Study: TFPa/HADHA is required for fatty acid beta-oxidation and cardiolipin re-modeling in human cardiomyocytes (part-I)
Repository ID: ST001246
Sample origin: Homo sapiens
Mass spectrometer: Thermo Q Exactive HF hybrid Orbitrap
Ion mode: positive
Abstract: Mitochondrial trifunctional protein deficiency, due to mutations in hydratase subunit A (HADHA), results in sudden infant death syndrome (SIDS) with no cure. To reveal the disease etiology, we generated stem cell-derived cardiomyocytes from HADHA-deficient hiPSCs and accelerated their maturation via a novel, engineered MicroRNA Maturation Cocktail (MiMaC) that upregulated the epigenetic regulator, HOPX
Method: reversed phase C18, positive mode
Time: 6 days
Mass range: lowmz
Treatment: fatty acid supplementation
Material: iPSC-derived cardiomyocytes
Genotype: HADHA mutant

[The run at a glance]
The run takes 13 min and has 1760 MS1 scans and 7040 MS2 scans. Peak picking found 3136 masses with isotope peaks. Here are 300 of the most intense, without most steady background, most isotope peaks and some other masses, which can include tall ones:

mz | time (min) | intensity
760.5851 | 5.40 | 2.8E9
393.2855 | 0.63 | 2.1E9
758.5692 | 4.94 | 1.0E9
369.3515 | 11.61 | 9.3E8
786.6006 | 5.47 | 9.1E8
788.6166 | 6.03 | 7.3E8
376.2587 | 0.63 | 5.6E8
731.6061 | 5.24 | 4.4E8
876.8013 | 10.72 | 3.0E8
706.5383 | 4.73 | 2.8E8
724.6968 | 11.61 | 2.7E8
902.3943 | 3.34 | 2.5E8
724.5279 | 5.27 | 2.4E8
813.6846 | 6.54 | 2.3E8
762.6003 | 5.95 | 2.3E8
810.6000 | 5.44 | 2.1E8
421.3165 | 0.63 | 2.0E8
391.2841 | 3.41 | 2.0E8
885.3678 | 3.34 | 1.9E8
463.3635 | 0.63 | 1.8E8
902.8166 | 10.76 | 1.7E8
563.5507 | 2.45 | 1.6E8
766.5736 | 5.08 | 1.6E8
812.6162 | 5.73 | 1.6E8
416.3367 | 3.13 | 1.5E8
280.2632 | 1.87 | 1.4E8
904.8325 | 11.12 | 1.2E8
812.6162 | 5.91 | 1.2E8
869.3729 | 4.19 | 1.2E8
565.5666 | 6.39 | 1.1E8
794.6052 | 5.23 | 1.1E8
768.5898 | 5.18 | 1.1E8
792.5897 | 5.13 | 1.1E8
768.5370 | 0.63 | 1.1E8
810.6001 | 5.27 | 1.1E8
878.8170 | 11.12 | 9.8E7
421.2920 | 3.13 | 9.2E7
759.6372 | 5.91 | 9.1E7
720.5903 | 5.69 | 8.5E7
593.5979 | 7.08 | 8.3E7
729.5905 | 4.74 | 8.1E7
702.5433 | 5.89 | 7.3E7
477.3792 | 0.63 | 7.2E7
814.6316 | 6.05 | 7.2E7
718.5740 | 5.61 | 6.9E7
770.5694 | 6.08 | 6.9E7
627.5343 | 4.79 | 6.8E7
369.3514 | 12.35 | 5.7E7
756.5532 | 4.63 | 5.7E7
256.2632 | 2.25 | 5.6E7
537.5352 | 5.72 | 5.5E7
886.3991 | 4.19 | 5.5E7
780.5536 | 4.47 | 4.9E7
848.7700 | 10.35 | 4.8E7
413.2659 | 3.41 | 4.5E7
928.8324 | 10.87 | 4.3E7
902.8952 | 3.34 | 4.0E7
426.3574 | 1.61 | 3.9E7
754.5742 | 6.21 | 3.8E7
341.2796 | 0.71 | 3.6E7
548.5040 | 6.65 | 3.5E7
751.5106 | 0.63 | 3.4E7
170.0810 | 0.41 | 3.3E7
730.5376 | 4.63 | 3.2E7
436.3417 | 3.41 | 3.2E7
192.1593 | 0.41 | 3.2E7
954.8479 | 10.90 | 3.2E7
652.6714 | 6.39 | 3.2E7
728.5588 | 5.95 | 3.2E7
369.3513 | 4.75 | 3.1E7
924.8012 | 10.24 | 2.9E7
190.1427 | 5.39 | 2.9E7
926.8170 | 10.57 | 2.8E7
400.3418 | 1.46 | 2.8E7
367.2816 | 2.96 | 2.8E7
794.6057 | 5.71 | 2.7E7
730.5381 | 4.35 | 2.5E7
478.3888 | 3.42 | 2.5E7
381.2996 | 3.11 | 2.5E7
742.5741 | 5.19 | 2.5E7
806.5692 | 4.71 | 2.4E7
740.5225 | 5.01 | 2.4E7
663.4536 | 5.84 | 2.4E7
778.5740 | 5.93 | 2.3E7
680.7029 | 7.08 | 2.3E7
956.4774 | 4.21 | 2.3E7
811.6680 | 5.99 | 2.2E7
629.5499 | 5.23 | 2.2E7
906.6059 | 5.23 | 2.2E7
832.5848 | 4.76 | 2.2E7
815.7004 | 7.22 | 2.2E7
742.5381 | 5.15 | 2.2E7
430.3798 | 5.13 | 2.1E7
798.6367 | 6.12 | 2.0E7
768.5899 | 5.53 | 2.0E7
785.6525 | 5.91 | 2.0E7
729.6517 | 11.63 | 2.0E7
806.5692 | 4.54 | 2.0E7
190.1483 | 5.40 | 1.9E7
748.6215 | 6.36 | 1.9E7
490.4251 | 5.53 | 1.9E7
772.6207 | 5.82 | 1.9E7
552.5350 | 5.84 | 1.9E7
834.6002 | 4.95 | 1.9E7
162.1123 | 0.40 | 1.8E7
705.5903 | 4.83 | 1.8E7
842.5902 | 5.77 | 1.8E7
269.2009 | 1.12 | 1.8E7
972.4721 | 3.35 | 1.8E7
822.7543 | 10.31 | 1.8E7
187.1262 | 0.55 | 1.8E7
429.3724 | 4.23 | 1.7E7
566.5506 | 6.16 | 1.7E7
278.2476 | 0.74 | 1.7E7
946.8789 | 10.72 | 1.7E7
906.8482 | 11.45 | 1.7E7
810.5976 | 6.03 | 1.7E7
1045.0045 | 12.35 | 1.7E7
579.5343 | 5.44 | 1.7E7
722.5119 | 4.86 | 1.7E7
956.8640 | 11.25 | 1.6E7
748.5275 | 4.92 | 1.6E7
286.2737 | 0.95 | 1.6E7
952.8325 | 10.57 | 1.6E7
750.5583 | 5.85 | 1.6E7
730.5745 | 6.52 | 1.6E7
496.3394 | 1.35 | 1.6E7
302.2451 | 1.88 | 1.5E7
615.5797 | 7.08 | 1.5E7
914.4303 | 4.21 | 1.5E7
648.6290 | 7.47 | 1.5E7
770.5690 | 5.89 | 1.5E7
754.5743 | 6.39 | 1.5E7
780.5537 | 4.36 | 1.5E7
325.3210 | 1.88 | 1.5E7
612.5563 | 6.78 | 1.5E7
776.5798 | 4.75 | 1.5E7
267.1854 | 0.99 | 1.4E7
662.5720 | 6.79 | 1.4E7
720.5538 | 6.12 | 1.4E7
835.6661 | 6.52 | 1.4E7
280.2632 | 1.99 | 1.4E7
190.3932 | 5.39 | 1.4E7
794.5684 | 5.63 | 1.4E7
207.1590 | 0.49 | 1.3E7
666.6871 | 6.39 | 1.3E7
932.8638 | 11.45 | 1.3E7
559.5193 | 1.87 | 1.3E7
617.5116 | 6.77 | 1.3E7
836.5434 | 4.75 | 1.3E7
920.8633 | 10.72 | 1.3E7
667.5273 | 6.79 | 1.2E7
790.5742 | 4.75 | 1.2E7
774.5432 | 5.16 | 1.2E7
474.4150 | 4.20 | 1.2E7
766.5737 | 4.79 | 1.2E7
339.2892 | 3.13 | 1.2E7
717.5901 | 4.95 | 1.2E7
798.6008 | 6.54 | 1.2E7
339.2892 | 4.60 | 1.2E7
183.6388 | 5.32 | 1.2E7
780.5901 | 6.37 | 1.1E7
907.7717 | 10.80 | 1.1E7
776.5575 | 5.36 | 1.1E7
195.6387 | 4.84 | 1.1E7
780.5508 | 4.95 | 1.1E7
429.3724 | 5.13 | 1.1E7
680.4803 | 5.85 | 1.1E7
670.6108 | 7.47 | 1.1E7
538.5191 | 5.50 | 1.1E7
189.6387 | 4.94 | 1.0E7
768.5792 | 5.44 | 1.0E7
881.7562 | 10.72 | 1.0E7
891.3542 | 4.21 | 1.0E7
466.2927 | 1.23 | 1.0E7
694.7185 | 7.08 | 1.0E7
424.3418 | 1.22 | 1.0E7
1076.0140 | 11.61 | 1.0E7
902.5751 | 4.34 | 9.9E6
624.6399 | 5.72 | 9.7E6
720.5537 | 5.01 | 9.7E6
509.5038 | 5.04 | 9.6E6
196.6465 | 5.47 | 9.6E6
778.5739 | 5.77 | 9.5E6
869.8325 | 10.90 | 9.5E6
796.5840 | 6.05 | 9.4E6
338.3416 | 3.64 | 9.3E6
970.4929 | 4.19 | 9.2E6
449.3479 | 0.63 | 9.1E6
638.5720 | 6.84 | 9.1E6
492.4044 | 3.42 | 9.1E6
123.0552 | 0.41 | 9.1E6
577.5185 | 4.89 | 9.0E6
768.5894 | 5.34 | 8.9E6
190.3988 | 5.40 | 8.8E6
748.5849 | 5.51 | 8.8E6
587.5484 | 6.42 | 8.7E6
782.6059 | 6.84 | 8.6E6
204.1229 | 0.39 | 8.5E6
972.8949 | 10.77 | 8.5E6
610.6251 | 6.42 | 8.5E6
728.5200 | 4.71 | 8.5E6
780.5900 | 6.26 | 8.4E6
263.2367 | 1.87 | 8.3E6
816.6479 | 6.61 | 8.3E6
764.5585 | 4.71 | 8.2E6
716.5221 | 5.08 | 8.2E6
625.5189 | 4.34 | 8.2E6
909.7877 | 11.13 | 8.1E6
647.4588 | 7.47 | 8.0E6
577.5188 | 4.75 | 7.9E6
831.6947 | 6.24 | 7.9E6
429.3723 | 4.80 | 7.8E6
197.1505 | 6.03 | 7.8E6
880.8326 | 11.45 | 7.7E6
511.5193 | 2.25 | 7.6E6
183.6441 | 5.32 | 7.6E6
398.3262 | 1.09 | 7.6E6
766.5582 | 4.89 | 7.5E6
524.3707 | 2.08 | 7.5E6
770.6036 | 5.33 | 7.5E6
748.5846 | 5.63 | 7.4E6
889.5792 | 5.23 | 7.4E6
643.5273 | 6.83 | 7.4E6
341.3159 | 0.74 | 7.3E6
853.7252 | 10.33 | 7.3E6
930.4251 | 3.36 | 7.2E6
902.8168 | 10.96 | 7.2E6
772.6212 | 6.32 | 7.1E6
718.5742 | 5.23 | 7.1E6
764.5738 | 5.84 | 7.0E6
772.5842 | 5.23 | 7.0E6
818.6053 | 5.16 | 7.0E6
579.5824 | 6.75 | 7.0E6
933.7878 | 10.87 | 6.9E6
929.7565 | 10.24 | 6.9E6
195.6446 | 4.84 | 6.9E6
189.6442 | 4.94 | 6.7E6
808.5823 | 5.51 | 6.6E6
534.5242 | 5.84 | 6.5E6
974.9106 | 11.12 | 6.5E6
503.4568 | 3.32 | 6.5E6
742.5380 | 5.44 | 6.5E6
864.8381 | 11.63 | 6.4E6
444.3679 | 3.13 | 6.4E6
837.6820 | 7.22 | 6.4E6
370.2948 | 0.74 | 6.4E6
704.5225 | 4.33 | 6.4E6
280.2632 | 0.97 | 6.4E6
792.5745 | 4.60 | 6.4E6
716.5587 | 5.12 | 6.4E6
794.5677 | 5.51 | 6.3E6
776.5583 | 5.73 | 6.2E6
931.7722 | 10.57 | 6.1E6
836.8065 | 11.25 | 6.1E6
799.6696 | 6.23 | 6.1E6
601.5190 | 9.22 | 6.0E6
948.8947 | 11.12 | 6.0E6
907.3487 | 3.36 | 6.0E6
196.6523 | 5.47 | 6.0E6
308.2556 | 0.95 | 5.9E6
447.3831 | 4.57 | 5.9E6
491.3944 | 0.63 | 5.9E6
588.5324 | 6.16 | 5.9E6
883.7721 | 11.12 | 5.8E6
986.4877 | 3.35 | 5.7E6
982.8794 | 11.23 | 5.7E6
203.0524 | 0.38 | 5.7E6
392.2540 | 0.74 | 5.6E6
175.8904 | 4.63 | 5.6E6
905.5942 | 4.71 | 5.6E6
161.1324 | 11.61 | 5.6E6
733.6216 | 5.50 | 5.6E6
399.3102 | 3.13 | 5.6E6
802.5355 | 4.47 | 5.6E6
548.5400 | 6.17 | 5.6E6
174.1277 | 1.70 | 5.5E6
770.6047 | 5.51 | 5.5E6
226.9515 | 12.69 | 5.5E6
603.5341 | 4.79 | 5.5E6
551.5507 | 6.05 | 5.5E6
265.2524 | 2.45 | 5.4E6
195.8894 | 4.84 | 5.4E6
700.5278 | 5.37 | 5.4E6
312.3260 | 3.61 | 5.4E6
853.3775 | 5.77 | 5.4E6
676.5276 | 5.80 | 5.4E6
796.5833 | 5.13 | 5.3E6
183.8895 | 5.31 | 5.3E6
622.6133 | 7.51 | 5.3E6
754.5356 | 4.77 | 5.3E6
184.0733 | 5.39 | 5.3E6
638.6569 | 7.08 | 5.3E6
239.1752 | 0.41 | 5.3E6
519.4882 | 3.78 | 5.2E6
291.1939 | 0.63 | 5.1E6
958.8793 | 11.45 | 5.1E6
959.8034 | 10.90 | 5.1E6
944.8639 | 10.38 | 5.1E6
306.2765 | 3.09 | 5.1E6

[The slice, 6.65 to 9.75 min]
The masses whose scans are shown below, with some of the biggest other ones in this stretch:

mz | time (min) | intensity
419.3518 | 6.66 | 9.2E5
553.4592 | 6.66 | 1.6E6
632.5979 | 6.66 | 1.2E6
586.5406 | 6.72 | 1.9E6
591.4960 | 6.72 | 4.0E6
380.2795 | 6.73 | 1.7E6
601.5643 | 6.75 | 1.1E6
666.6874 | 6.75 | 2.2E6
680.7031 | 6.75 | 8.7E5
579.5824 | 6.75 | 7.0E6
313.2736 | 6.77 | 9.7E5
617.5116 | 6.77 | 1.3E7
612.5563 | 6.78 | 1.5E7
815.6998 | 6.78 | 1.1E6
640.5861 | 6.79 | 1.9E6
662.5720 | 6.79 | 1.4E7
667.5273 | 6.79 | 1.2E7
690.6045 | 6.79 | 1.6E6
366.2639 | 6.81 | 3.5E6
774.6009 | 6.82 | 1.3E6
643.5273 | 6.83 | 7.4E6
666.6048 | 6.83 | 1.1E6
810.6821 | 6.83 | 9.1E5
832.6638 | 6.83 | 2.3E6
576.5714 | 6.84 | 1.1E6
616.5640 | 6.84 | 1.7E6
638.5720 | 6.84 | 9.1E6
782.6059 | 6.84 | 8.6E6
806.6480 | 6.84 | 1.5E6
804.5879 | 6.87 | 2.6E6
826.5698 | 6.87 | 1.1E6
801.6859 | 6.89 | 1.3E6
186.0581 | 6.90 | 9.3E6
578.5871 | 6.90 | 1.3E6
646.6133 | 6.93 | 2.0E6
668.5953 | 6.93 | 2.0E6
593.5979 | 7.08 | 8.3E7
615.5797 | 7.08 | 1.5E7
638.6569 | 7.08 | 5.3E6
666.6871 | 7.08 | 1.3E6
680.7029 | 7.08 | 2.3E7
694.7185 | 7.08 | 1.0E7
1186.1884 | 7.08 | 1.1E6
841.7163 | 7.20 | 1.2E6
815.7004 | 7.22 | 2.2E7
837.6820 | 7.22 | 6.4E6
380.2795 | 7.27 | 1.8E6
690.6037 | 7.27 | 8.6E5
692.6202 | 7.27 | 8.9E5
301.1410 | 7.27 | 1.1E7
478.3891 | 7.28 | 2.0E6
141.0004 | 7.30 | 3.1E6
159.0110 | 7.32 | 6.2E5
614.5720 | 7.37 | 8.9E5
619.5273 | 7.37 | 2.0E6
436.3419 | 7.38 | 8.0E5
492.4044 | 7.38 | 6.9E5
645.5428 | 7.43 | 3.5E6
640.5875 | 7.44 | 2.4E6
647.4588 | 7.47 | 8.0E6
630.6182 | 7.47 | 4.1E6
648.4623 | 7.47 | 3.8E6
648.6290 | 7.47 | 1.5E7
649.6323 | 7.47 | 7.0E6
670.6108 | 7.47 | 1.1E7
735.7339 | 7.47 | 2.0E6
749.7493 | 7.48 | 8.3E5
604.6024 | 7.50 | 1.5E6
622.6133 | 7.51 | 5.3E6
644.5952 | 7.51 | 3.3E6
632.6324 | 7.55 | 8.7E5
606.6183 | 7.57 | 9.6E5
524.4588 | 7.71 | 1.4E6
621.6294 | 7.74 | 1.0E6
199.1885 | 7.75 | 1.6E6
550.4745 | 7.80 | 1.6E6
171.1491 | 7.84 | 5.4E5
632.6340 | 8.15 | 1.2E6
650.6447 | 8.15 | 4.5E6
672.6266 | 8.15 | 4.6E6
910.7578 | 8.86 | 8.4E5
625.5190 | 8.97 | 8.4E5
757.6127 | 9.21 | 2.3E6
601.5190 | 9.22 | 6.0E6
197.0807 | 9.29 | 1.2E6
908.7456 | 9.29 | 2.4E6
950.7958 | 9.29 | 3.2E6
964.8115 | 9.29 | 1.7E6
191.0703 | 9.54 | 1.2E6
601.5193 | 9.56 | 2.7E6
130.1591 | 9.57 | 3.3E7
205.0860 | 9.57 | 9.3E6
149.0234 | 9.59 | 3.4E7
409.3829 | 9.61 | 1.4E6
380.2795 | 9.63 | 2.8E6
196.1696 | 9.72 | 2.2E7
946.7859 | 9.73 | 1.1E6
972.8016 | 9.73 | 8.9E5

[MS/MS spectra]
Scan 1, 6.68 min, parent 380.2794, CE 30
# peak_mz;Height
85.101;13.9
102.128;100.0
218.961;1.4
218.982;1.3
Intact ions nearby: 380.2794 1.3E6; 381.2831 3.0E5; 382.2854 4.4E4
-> Ion formula probably C22H38NO4+.
Peaks:
  102.128 = C6H16N+
  85.101 = C6H13+

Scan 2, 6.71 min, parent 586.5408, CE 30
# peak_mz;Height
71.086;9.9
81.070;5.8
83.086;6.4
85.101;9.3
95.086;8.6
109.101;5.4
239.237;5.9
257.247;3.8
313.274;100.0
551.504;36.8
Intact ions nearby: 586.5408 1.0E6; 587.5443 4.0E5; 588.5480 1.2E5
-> diacylglycerol; DG 16:0_16:0; C35H68O5; [M+NH4]+.
Peaks:
  551.504 = C35H67O4+
  313.274 = C19H37O3+
  239.237 = C16H31O+
  109.101 = C8H13+
  95.086 = C7H11+
  85.101 = C6H13+
  83.086 = C6H11+
  81.070 = C6H9+
  71.086 = C5H11+

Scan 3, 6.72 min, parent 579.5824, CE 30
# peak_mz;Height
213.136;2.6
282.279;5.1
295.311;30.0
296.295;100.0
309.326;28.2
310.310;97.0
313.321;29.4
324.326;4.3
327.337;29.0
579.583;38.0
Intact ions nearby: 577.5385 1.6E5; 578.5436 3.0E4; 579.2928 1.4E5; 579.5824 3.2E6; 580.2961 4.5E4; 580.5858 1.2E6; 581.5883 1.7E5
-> Likely N-[2-(heptadecanoylamino)ethyl]octadecanamide, CCCCCCCCCCCCCCCCCC(=O)NCCNC(=O)CCCCCCCCCCCCCCCC or a close isomer (C37H74N2O2, [M+H]+). Likely class: Fatty Acyls.
Peaks:
  579.583 = precursor
  327.337 = C20H43N2O+
  324.326 = C21H42NO+
  313.321 = C19H41N2O+
  310.310 = C20H40NO+
  309.326 = C20H41N2+
  296.295 = C19H38NO+
  295.311 = C19H39N2+
  282.279 = C18H36NO+

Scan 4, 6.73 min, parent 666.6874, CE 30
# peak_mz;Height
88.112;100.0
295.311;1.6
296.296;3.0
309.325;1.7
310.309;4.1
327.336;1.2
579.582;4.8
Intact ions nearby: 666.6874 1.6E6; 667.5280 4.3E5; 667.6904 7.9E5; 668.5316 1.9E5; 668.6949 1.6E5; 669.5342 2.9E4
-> By mass alone: 88.112 C5H14N+. Candidate ion formulas, none certain: C42H88N3O2+, score 0.47.

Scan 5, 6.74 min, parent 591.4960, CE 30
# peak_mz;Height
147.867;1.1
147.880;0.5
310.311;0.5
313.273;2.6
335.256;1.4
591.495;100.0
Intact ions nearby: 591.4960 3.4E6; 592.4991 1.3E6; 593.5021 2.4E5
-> Elutes with scan 2, and the two masses fit one molecule, C35H68O5, as [M+NH4]+ there and [M+Na]+ here. That would make the ion C35H68NaO5+.
Peaks:
  591.495 = precursor
  335.256 = C19H36NaO3+
  313.273 = C19H37O3+

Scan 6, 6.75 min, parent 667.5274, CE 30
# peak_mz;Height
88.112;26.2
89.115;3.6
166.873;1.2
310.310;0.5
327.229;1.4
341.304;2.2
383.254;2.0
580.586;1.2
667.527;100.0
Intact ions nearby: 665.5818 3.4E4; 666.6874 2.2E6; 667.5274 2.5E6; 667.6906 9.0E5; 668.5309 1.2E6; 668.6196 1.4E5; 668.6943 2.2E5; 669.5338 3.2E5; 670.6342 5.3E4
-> Ion formula probably C41H72NaO5+.

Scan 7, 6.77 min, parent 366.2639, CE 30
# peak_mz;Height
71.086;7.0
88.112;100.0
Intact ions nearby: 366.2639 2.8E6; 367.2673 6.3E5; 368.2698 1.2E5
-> Ion formula probably C21H36NO4+.
Peaks:
  88.112 = C5H14N+
  71.086 = C5H11+

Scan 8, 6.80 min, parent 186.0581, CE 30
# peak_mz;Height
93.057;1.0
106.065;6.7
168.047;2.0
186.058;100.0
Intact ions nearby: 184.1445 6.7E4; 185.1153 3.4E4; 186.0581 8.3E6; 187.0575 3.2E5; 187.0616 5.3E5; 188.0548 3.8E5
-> Ion formula probably C8H12NO2S+. The call may need more than this one scan.
Peaks:
  186.058 = precursor
  168.047 = C8H10NOS+
  106.065 = C7H8N+
  93.057 = C6H7N+•

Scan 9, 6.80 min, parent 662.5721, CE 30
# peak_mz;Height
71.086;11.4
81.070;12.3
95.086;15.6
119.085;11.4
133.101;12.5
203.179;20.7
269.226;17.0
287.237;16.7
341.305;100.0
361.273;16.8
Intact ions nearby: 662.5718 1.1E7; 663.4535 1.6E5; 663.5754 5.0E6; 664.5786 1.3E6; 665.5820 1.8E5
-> diacylglycerol; DG 18:0_20:4; C41H72O5; [M+NH4]+.
Peaks:
  361.273 = C23H37O3+
  341.305 = C21H41O3+
  287.237 = C20H31O+
  269.226 = C20H29+
  203.179 = C15H23+
  133.101 = C10H13+
  119.085 = C9H11+
  95.086 = C7H11+
  81.070 = C6H9+
  71.086 = C5H11+

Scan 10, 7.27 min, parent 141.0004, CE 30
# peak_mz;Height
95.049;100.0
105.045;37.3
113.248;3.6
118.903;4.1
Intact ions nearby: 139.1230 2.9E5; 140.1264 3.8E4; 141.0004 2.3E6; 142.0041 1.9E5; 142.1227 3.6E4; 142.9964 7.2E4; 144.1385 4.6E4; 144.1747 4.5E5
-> Composition C6H5O2S+; not identified further. This scan alone may not settle the call. Much of the strong signal is not assigned to this ion.

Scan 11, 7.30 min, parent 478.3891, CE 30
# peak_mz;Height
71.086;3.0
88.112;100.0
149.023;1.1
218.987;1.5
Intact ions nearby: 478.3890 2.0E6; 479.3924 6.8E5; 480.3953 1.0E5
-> Ion formula probably C29H52NO4+.
Peaks:
  88.112 = C5H14N+

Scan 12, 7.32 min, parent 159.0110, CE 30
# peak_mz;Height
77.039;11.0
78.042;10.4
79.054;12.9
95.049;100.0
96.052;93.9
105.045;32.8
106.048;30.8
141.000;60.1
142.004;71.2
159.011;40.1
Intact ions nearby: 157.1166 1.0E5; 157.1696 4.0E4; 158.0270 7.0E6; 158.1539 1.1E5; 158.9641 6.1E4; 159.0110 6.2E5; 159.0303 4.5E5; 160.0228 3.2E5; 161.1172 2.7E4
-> Benzenesulfonic acid, O=S(=O)(O)c1ccccc1; C6H6O3S, [M+H]+. No standard was run. Much of the strong signal is not assigned to this ion.

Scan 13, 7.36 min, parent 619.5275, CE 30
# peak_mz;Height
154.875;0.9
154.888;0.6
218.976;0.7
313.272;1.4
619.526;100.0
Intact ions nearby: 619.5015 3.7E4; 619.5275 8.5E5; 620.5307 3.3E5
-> Composition C37H72NaO5+; not identified further. Another ion of the same compound would help confirm this.

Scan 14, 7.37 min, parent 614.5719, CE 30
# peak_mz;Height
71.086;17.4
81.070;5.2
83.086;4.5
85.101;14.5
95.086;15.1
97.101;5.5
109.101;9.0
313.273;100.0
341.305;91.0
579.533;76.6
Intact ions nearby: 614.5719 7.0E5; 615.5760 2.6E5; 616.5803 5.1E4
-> diacylglycerol; DG 16:0_18:0; C37H72O5; [M+NH4]+.
Peaks:
  579.533 = C37H71O4+
  341.305 = C21H41O3+
  313.273 = C19H37O3+
  109.101 = C8H13+
  97.101 = C7H13+
  95.086 = C7H11+
  85.101 = C6H13+
  83.086 = C6H11+
  81.070 = C6H9+
  71.086 = C5H11+

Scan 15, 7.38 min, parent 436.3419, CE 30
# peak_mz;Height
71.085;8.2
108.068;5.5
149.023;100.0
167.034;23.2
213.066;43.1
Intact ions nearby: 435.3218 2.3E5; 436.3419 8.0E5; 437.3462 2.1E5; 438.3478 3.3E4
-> Ion C26H46NO4+, likely [M+NH4]+ of C26H42O4; structure open.
Peaks:
  167.034 = C8H7O4+
  149.023 = C8H5O3+
  71.085 = C5H11+
Candidates for C26H42O4 [M+NH4]+, with the chance of each:
  Dinonyl phthalate, CCCCCCCCCOC(=O)c1ccccc1C(=O)OCCCCCCCCC: 17%
  2-octadecoxycarbonylbenzoic acid, CCCCCCCCCCCCCCCCCCOC(=O)c1ccccc1C(=O)O: 5%
  Octyl decyl phthalate, CCCCCCCCCCOC(=O)c1ccccc1C(=O)OCCCCCCCC: 4%
  something else: 74%

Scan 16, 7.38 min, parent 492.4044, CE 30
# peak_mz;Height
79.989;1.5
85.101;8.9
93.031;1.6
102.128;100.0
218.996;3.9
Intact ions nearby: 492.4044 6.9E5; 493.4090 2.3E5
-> Ion formula probably C30H54NO4+.
Peaks:
  102.128 = C6H16N+
  85.101 = C6H13+

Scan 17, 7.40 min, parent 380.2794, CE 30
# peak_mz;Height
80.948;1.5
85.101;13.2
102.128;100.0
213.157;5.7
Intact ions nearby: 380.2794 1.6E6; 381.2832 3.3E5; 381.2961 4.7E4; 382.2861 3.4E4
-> Ion formula probably C22H38NO4+.
Peaks:
  102.128 = C6H16N+
  85.101 = C6H13+

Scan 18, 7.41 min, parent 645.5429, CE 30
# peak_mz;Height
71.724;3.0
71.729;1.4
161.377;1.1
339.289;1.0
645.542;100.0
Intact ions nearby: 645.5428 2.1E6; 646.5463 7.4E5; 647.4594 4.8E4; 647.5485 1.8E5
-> Composition C39H74NaO5+; not identified further. Another ion of the same compound would help confirm this.

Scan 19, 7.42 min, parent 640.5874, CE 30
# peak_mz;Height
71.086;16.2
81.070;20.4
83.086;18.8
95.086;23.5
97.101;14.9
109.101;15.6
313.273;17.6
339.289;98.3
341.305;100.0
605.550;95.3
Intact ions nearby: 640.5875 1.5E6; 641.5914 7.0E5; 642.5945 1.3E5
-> The fragments point to diacylglycerol: DG 18:0_18:1, C39H74O5, [M+NH4]+.
Peaks:
  605.550 = C39H73O4+
  341.305 = C21H41O3+
  339.289 = C21H39O3+
  313.273 = C19H37O3+
  109.101 = C8H13+
  97.101 = C7H13+
  95.086 = C7H11+
  83.086 = C6H11+
  81.070 = C6H9+
  71.086 = C5H11+

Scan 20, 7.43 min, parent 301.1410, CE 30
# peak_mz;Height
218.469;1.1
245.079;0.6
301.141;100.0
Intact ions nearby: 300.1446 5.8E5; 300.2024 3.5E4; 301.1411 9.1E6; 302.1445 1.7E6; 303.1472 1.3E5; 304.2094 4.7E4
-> Composition C16H22NaO4+; not identified further. Another ion of the same compound would help confirm this.

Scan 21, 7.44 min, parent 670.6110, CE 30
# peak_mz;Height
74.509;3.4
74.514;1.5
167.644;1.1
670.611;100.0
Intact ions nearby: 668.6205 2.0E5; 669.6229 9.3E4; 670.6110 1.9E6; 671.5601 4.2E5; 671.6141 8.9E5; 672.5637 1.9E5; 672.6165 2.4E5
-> Composition C42H81NNaO3+; not identified further. Another ion of the same compound would help confirm this.

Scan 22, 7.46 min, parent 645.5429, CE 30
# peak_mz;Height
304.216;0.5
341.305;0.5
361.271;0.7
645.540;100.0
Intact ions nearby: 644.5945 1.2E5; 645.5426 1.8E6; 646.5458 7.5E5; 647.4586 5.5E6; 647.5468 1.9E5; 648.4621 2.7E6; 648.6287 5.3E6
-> Appears at about the same time as scan 19, and the two masses fit one molecule, C39H74O5, as [M+NH4]+ there and [M+Na]+ here. That would make the ion C39H74NaO5+.
Peaks:
  645.540 = precursor
  361.271 = C21H38NaO3+
  341.305 = C21H41O3+

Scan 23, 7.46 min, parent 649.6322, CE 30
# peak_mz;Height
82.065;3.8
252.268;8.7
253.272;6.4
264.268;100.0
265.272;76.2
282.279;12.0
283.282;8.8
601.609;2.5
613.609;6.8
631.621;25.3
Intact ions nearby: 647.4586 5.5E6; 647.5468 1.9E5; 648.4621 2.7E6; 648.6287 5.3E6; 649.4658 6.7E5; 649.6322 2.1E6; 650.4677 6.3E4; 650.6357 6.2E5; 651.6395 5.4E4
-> Tentatively the lipid Cer 42:2;O2 (C42H81NO3, [M+H]+). The selected precursor is its M+1 isotope peak.

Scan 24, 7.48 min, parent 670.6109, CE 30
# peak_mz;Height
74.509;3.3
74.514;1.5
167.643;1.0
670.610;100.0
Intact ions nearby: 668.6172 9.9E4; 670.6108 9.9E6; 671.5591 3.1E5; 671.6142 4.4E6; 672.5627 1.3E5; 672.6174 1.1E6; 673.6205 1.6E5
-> Composition C42H81NNaO3+; not identified further. Another ion of the same compound would help confirm this.

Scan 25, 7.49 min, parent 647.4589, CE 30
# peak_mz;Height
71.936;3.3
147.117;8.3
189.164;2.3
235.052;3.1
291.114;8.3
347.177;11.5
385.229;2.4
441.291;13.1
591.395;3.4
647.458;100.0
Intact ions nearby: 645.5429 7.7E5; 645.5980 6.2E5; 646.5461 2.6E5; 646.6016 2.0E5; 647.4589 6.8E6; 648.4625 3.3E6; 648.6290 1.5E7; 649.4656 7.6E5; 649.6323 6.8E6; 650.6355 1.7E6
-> Tentatively Irgafos 168, CC(C)(C)c1ccc(OP(Oc2ccc(C(C)(C)C)cc2C(C)(C)C)Oc2ccc(C(C)(C)C)cc2C(C)(C)C)c(C(C)(C)C)c1 (C42H63O3P, [M+H]+).
Peaks:
  647.458 = precursor
  591.395 = C38H56O3P+
  347.177 = C20H28O3P+
  291.114 = C16H20O3P+
  235.052 = C12H12O3P+
  189.164 = C14H21+
  147.117 = C11H15+
Candidates for C42H63O3P [M+H]+, with the chance of each:
  Irgafos 168, CC(C)(C)c1ccc(OP(Oc2ccc(C(C)(C)C)cc2C(C)(C)C)Oc2ccc(C(C)(C)C)cc2C(C)(C)C)c(C(C)(C)C)c1: 62%
  tris(3,5-ditert-butylphenyl) phosphite, CC(C)(C)c1cc(OP(Oc2cc(C(C)(C)C)cc(C(C)(C)C)c2)Oc2cc(C(C)(C)C)cc(C(C)(C)C)c2)cc(C(C)(C)C)c1: 4%
  something else: 34%

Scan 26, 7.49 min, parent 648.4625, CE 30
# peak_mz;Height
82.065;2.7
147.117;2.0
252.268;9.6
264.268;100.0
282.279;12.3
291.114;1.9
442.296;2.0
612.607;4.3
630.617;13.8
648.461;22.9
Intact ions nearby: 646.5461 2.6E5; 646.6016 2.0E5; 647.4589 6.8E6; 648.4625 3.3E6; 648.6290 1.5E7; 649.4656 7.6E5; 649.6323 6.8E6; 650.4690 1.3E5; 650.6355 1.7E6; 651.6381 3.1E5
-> Composition C42H64O3P+; not identified further. The selected precursor is its M+1 isotope peak. The spectrum may be mixed.

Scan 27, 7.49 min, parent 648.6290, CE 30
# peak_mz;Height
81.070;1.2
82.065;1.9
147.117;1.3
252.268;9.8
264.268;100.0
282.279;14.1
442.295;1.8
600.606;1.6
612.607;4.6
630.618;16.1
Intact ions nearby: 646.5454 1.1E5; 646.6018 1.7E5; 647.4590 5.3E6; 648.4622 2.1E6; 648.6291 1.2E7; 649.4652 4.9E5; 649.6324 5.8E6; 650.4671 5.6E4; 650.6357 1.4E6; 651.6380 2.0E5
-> Level 3: Cer 18:1;O2/24:1 | C42H81NO3 | [M+H]+.
Peaks:
  630.618 = C42H80NO2+
  612.607 = C42H78NO+
  282.279 = C18H36NO+
  264.268 = C18H34N+
  252.268 = C17H34N+

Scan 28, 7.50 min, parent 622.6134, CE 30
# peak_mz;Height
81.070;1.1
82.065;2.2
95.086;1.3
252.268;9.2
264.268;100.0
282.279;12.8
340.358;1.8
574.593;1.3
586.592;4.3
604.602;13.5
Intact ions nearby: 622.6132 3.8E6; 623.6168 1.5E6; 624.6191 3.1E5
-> Fragments are those of a ceramide. Mass fits Cer 18:1;O2/22:0, C40H79NO3, as [M+H]+.
Peaks:
  604.602 = C40H78NO2+
  586.592 = C40H76NO+
  282.279 = C18H36NO+
  264.268 = C18H34N+
  252.268 = C17H34N+

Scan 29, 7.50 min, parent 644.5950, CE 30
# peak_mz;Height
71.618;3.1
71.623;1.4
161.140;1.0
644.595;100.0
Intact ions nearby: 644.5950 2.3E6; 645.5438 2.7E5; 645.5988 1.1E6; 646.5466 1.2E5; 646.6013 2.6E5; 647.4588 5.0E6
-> Appears at about the same time as scan 28, and together they fit one molecule, C40H79NO3, as [M+H]+ there and [M+Na]+ here. The ion is then C40H79NNaO3+.

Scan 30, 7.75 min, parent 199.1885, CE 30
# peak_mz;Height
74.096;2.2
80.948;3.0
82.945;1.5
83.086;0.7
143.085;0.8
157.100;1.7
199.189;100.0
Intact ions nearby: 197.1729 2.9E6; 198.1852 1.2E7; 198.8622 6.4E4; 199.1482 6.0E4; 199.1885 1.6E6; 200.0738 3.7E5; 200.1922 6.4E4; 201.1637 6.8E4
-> By mass alone: 74.096 C4H12N+.

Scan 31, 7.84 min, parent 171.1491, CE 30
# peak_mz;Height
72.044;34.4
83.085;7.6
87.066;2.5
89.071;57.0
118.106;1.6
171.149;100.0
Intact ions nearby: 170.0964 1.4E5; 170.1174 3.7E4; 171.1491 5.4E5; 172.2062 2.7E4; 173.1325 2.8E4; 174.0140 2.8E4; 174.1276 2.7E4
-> Ion C9H19N2O+, likely [M+H]+ of C9H18N2O; structure open.
Peaks:
  171.149 = precursor
  89.071 = C3H9N2O+
  83.085 = C6H11+
  72.044 = C3H6NO+
Candidates for C9H18N2O [M+H]+, with the chance of each:
  3-Cyclohexyl-1,1-dimethylurea, CN(C)C(=O)NC1CCCCC1: 14%
  something else: 86%

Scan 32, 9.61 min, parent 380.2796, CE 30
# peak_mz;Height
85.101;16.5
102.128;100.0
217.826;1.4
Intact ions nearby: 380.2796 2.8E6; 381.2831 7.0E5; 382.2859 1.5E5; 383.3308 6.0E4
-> Composition C22H38NO4+; not identified further.
Peaks:
  102.128 = C6H16N+
  85.101 = C6H13+

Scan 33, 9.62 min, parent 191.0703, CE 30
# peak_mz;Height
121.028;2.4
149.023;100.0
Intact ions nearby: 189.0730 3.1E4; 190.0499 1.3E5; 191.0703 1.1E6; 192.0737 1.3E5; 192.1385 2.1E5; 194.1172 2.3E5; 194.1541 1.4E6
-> Composition C11H11O3+; not identified further.
Peaks:
  149.023 = C8H5O3+
Candidates for C11H12O4 [M+H-H2O]+, with the chance of each:
  2-propoxycarbonylbenzoic acid, CCCOC(=O)c1ccccc1C(=O)O: 40%
  something else: 60%

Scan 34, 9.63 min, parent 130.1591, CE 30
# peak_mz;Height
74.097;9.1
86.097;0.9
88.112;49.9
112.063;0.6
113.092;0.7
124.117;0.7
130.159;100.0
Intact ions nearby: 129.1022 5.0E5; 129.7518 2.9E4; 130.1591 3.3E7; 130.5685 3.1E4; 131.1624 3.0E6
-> Composition C8H20N+; not identified further. Likely class: Organonitrogen compounds.
Peaks:
  130.159 = precursor
  88.112 = C5H14N+
  74.097 = C4H12N+

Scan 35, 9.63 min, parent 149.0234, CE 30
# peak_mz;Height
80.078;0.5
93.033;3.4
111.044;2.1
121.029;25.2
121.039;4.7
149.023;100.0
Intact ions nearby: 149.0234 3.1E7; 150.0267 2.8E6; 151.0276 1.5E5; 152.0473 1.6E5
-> Composition C8H5O3+; not identified further.
Peaks:
  149.023 = precursor
  121.029 = C7H5O2+
  93.033 = C6H5O+

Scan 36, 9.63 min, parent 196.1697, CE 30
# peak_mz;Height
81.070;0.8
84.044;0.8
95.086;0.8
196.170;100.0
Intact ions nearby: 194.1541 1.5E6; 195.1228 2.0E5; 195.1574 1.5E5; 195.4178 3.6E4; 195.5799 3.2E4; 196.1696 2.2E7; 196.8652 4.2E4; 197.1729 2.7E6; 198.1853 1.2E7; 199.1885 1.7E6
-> Composition C12H22NO+; not identified further.
Peaks:
  196.170 = precursor
  95.086 = C7H11+
  84.044 = C4H6NO+
  81.070 = C6H9+

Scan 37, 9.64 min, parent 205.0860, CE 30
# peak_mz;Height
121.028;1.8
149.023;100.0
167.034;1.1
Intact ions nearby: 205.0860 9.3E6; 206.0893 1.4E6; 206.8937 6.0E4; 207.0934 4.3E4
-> Composition C12H13O3+; not identified further. Possibly formed in the source.
Peaks:
  149.023 = C8H5O3+

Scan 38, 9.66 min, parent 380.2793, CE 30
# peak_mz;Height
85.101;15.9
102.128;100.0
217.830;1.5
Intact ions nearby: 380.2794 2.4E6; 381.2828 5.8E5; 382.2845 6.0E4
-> Composition C22H38NO4+; not identified further.
Peaks:
  102.128 = C6H16N+
  85.101 = C6H13+

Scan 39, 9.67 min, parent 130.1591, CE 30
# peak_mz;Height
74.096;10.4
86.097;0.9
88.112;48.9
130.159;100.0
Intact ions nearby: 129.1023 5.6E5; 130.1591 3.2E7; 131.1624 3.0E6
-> Composition C8H20N+; not identified further. Likely class: Organonitrogen compounds.
Peaks:
  130.159 = precursor
  88.112 = C5H14N+
  74.096 = C4H12N+

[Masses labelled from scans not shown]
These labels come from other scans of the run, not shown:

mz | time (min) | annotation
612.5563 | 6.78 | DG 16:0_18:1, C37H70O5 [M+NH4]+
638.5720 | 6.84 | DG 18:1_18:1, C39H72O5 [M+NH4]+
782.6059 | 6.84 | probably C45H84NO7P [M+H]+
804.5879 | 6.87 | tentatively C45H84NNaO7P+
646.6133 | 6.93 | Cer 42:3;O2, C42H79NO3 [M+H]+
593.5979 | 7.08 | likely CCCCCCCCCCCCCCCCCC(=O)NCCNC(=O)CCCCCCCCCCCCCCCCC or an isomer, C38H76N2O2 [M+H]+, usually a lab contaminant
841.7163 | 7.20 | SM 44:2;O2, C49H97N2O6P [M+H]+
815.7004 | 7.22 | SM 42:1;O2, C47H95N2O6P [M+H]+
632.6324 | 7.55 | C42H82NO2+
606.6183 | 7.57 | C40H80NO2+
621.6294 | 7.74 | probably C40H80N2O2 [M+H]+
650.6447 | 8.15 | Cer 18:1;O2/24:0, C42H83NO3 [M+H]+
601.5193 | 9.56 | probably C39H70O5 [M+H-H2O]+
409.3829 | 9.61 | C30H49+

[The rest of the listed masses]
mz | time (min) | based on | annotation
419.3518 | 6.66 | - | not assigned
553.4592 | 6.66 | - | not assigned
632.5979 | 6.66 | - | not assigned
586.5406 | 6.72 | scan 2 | DG 16:0_16:0, C35H68O5 [M+NH4]+
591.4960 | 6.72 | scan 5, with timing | probably [M+Na]+ of the molecule that gives 586.5406 (DG 16:0_16:0)
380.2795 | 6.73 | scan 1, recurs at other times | tentatively C22H38NO4+ (perhaps background, or a peak's tail)
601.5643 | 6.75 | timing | probably [M+Na]+ of the molecule that gives 579.5824 (C37H74N2O2), usually a lab contaminant
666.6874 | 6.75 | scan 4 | not assigned
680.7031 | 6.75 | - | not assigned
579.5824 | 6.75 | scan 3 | likely N-[2-(heptadecanoylamino)ethyl]octadecanamide or an isomer, C37H74N2O2 [M+H]+, usually a lab contaminant
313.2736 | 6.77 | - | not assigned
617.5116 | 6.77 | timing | probably [M+Na]+ of the molecule that gives 612.5563 (DG 16:0_18:1)
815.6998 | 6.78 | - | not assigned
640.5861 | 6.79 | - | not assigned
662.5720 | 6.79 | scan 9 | DG 18:0_20:4, C41H72O5 [M+NH4]+
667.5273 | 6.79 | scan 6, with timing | probably [M+Na]+ of the molecule that gives 662.5720 (DG 18:0_20:4)
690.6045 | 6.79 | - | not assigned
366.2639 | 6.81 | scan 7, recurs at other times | tentatively C21H36NO4+ (perhaps background, or a peak's tail)
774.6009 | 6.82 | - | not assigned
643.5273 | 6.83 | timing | probably [M+Na]+ of the molecule that gives 638.5720 (DG 18:1_18:1)
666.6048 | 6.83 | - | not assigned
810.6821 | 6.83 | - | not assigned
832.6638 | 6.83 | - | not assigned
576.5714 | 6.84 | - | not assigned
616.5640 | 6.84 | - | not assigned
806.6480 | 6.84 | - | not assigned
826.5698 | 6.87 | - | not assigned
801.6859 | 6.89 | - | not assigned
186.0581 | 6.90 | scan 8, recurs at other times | tentatively C8H12NO2S+ (perhaps background, or a peak's tail)
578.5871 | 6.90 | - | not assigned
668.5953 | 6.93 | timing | probably [M+Na]+ of the molecule that gives 646.6133 (Cer 42:3;O2)
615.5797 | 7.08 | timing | probably [M+Na]+ of the molecule that gives 593.5979 (C38H76N2O2), usually a lab contaminant
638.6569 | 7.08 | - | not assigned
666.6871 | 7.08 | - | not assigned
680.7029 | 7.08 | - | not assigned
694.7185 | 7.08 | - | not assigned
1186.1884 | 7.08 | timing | probably [2M+H]+ of the molecule that gives 593.5979 (C38H76N2O2), usually a lab contaminant
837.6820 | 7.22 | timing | probably [M+Na]+ of the molecule that gives 815.7004 (SM 42:1;O2)
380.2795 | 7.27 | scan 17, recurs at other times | tentatively C22H38NO4+ (perhaps background, or a peak's tail)
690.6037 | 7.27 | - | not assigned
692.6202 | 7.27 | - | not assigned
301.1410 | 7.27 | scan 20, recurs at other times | probably C16H22NaO4+ (perhaps background, or a peak's tail)
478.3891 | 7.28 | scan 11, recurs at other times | tentatively C29H52NO4+ (perhaps background, or a peak's tail)
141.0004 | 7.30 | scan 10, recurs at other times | probably C6H5O2S+ (the spectrum may be mixed) (perhaps background, or a peak's tail)
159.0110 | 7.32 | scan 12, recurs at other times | likely Benzenesulfonic acid, C6H6O3S [M+H]+ (the spectrum may be mixed), usually a lab contaminant (perhaps background, or a peak's tail)
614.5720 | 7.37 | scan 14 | DG 16:0_18:0, C37H72O5 [M+NH4]+
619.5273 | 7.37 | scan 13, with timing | probably [M+Na]+ of the molecule that gives 614.5720 (DG 16:0_18:0)
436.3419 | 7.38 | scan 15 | probably C26H42O4 [M+NH4]+
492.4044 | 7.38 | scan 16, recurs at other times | tentatively C30H54NO4+ (perhaps background, or a peak's tail)
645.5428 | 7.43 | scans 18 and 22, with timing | probably [M+Na]+ of the molecule that gives 640.5875 (DG 18:0_18:1)
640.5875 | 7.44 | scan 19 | DG 18:0_18:1, C39H74O5 [M+NH4]+
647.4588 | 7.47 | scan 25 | tentatively Irgafos 168, C42H63O3P [M+H]+, usually a lab contaminant
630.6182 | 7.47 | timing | probably [M+H-H2O]+ of the molecule that gives 648.6290 (Cer 18:1;O2/24:1)
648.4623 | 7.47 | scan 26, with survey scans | probably an isotope peak of 647.4588
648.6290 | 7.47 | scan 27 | Cer 18:1;O2/24:1, C42H81NO3 [M+H]+
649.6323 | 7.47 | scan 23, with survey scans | probably an isotope peak of 648.6290
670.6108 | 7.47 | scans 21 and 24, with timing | probably [M+Na]+ of the molecule that gives 648.6290 (Cer 18:1;O2/24:1)
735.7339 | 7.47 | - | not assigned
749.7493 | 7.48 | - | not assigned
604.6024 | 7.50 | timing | probably [M+H-H2O]+ of the molecule that gives 622.6133 (Cer 18:1;O2/22:0)
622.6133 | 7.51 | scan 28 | Cer 18:1;O2/22:0, C40H79NO3 [M+H]+
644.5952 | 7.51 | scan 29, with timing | probably [M+Na]+ of the molecule that gives 622.6133 (Cer 18:1;O2/22:0)
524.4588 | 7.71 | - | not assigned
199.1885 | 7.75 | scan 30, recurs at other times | not assigned (perhaps background, or a peak's tail)
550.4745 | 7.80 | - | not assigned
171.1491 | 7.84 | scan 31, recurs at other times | probably C9H18N2O [M+H]+ (perhaps background, or a peak's tail)
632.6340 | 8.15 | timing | probably [M+H-H2O]+ of the molecule that gives 650.6447 (Cer 18:1;O2/24:0)
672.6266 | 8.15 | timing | probably [M+Na]+ of the molecule that gives 650.6447 (Cer 18:1;O2/24:0)
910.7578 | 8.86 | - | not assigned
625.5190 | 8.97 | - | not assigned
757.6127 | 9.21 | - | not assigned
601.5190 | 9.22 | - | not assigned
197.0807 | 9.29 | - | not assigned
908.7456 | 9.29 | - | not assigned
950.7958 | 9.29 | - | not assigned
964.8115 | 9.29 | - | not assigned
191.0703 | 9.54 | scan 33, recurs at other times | C11H11O3+ (perhaps background, or a peak's tail)
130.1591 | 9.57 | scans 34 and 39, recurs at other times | C8H20N+ (perhaps background, or a peak's tail)
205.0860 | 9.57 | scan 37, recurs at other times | C12H13O3+ (perhaps background, or a peak's tail)
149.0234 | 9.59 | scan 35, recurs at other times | C8H5O3+ (perhaps background, or a peak's tail)
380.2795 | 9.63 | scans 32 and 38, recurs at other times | C22H38NO4+ (perhaps background, or a peak's tail)
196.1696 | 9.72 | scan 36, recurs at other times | C12H22NO+ (perhaps background, or a peak's tail)
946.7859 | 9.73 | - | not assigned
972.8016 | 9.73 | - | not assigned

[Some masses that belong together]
- At 6.72 min, 2 masses probably come from one molecule, DG 16:0_16:0 (C35H68O5): 586.5406 [M+NH4]+ and 591.4960 [M+Na]+.
- At 6.75 min, 2 masses probably come from one molecule, likely N-[2-(heptadecanoylamino)ethyl]octadecanamide or an isomer (C37H74N2O2), usually a lab contaminant: 579.5824 [M+H]+ and 601.5643 [M+Na]+.
- At 6.78 min, 2 masses probably come from one molecule, DG 16:0_18:1 (C37H70O5): 612.5563 [M+NH4]+ and 617.5116 [M+Na]+.
- At 6.79 min, 2 masses probably come from one molecule, DG 18:0_20:4 (C41H72O5): 662.5720 [M+NH4]+ and 667.5273 [M+Na]+.
- At 6.84 min, 2 masses probably come from one molecule, DG 18:1_18:1 (C39H72O5): 638.5720 [M+NH4]+ and 643.5273 [M+Na]+.
- At 6.93 min, 2 masses probably come from one molecule, Cer 42:3;O2 (C42H79NO3): 646.6133 [M+H]+ and 668.5953 [M+Na]+.
- At 7.08 min, 3 masses probably come from one molecule, likely CCCCCCCCCCCCCCCCCC(=O)NCCNC(=O)CCCCCCCCCCCCCCCCC or an isomer (C38H76N2O2), usually a lab contaminant: 593.5979 [M+H]+, 615.5797 [M+Na]+ and 1186.1884 [2M+H]+.
- At 7.22 min, 2 masses probably come from one molecule, SM 42:1;O2 (C47H95N2O6P): 815.7004 [M+H]+ and 837.6820 [M+Na]+.
- At 7.37 min, 2 masses probably come from one molecule, DG 16:0_18:0 (C37H72O5): 614.5720 [M+NH4]+ and 619.5273 [M+Na]+.
- At 7.44 min, 2 masses probably come from one molecule, DG 18:0_18:1 (C39H74O5): 640.5875 [M+NH4]+ and 645.5428 [M+Na]+.
- At 7.47 min, 3 masses probably come from one molecule, Cer 18:1;O2/24:1 (C42H81NO3): 648.6290 [M+H]+, 670.6108 [M+Na]+ and 630.6182 [M+H-H2O]+.
- At 7.51 min, 3 masses probably come from one molecule, Cer 18:1;O2/22:0 (C40H79NO3): 622.6133 [M+H]+, 644.5952 [M+Na]+ and 604.6024 [M+H-H2O]+.
- At 8.15 min, 3 masses probably come from one molecule, Cer 18:1;O2/24:0 (C42H83NO3): 650.6447 [M+H]+, 672.6266 [M+Na]+ and 632.6340 [M+H-H2O]+.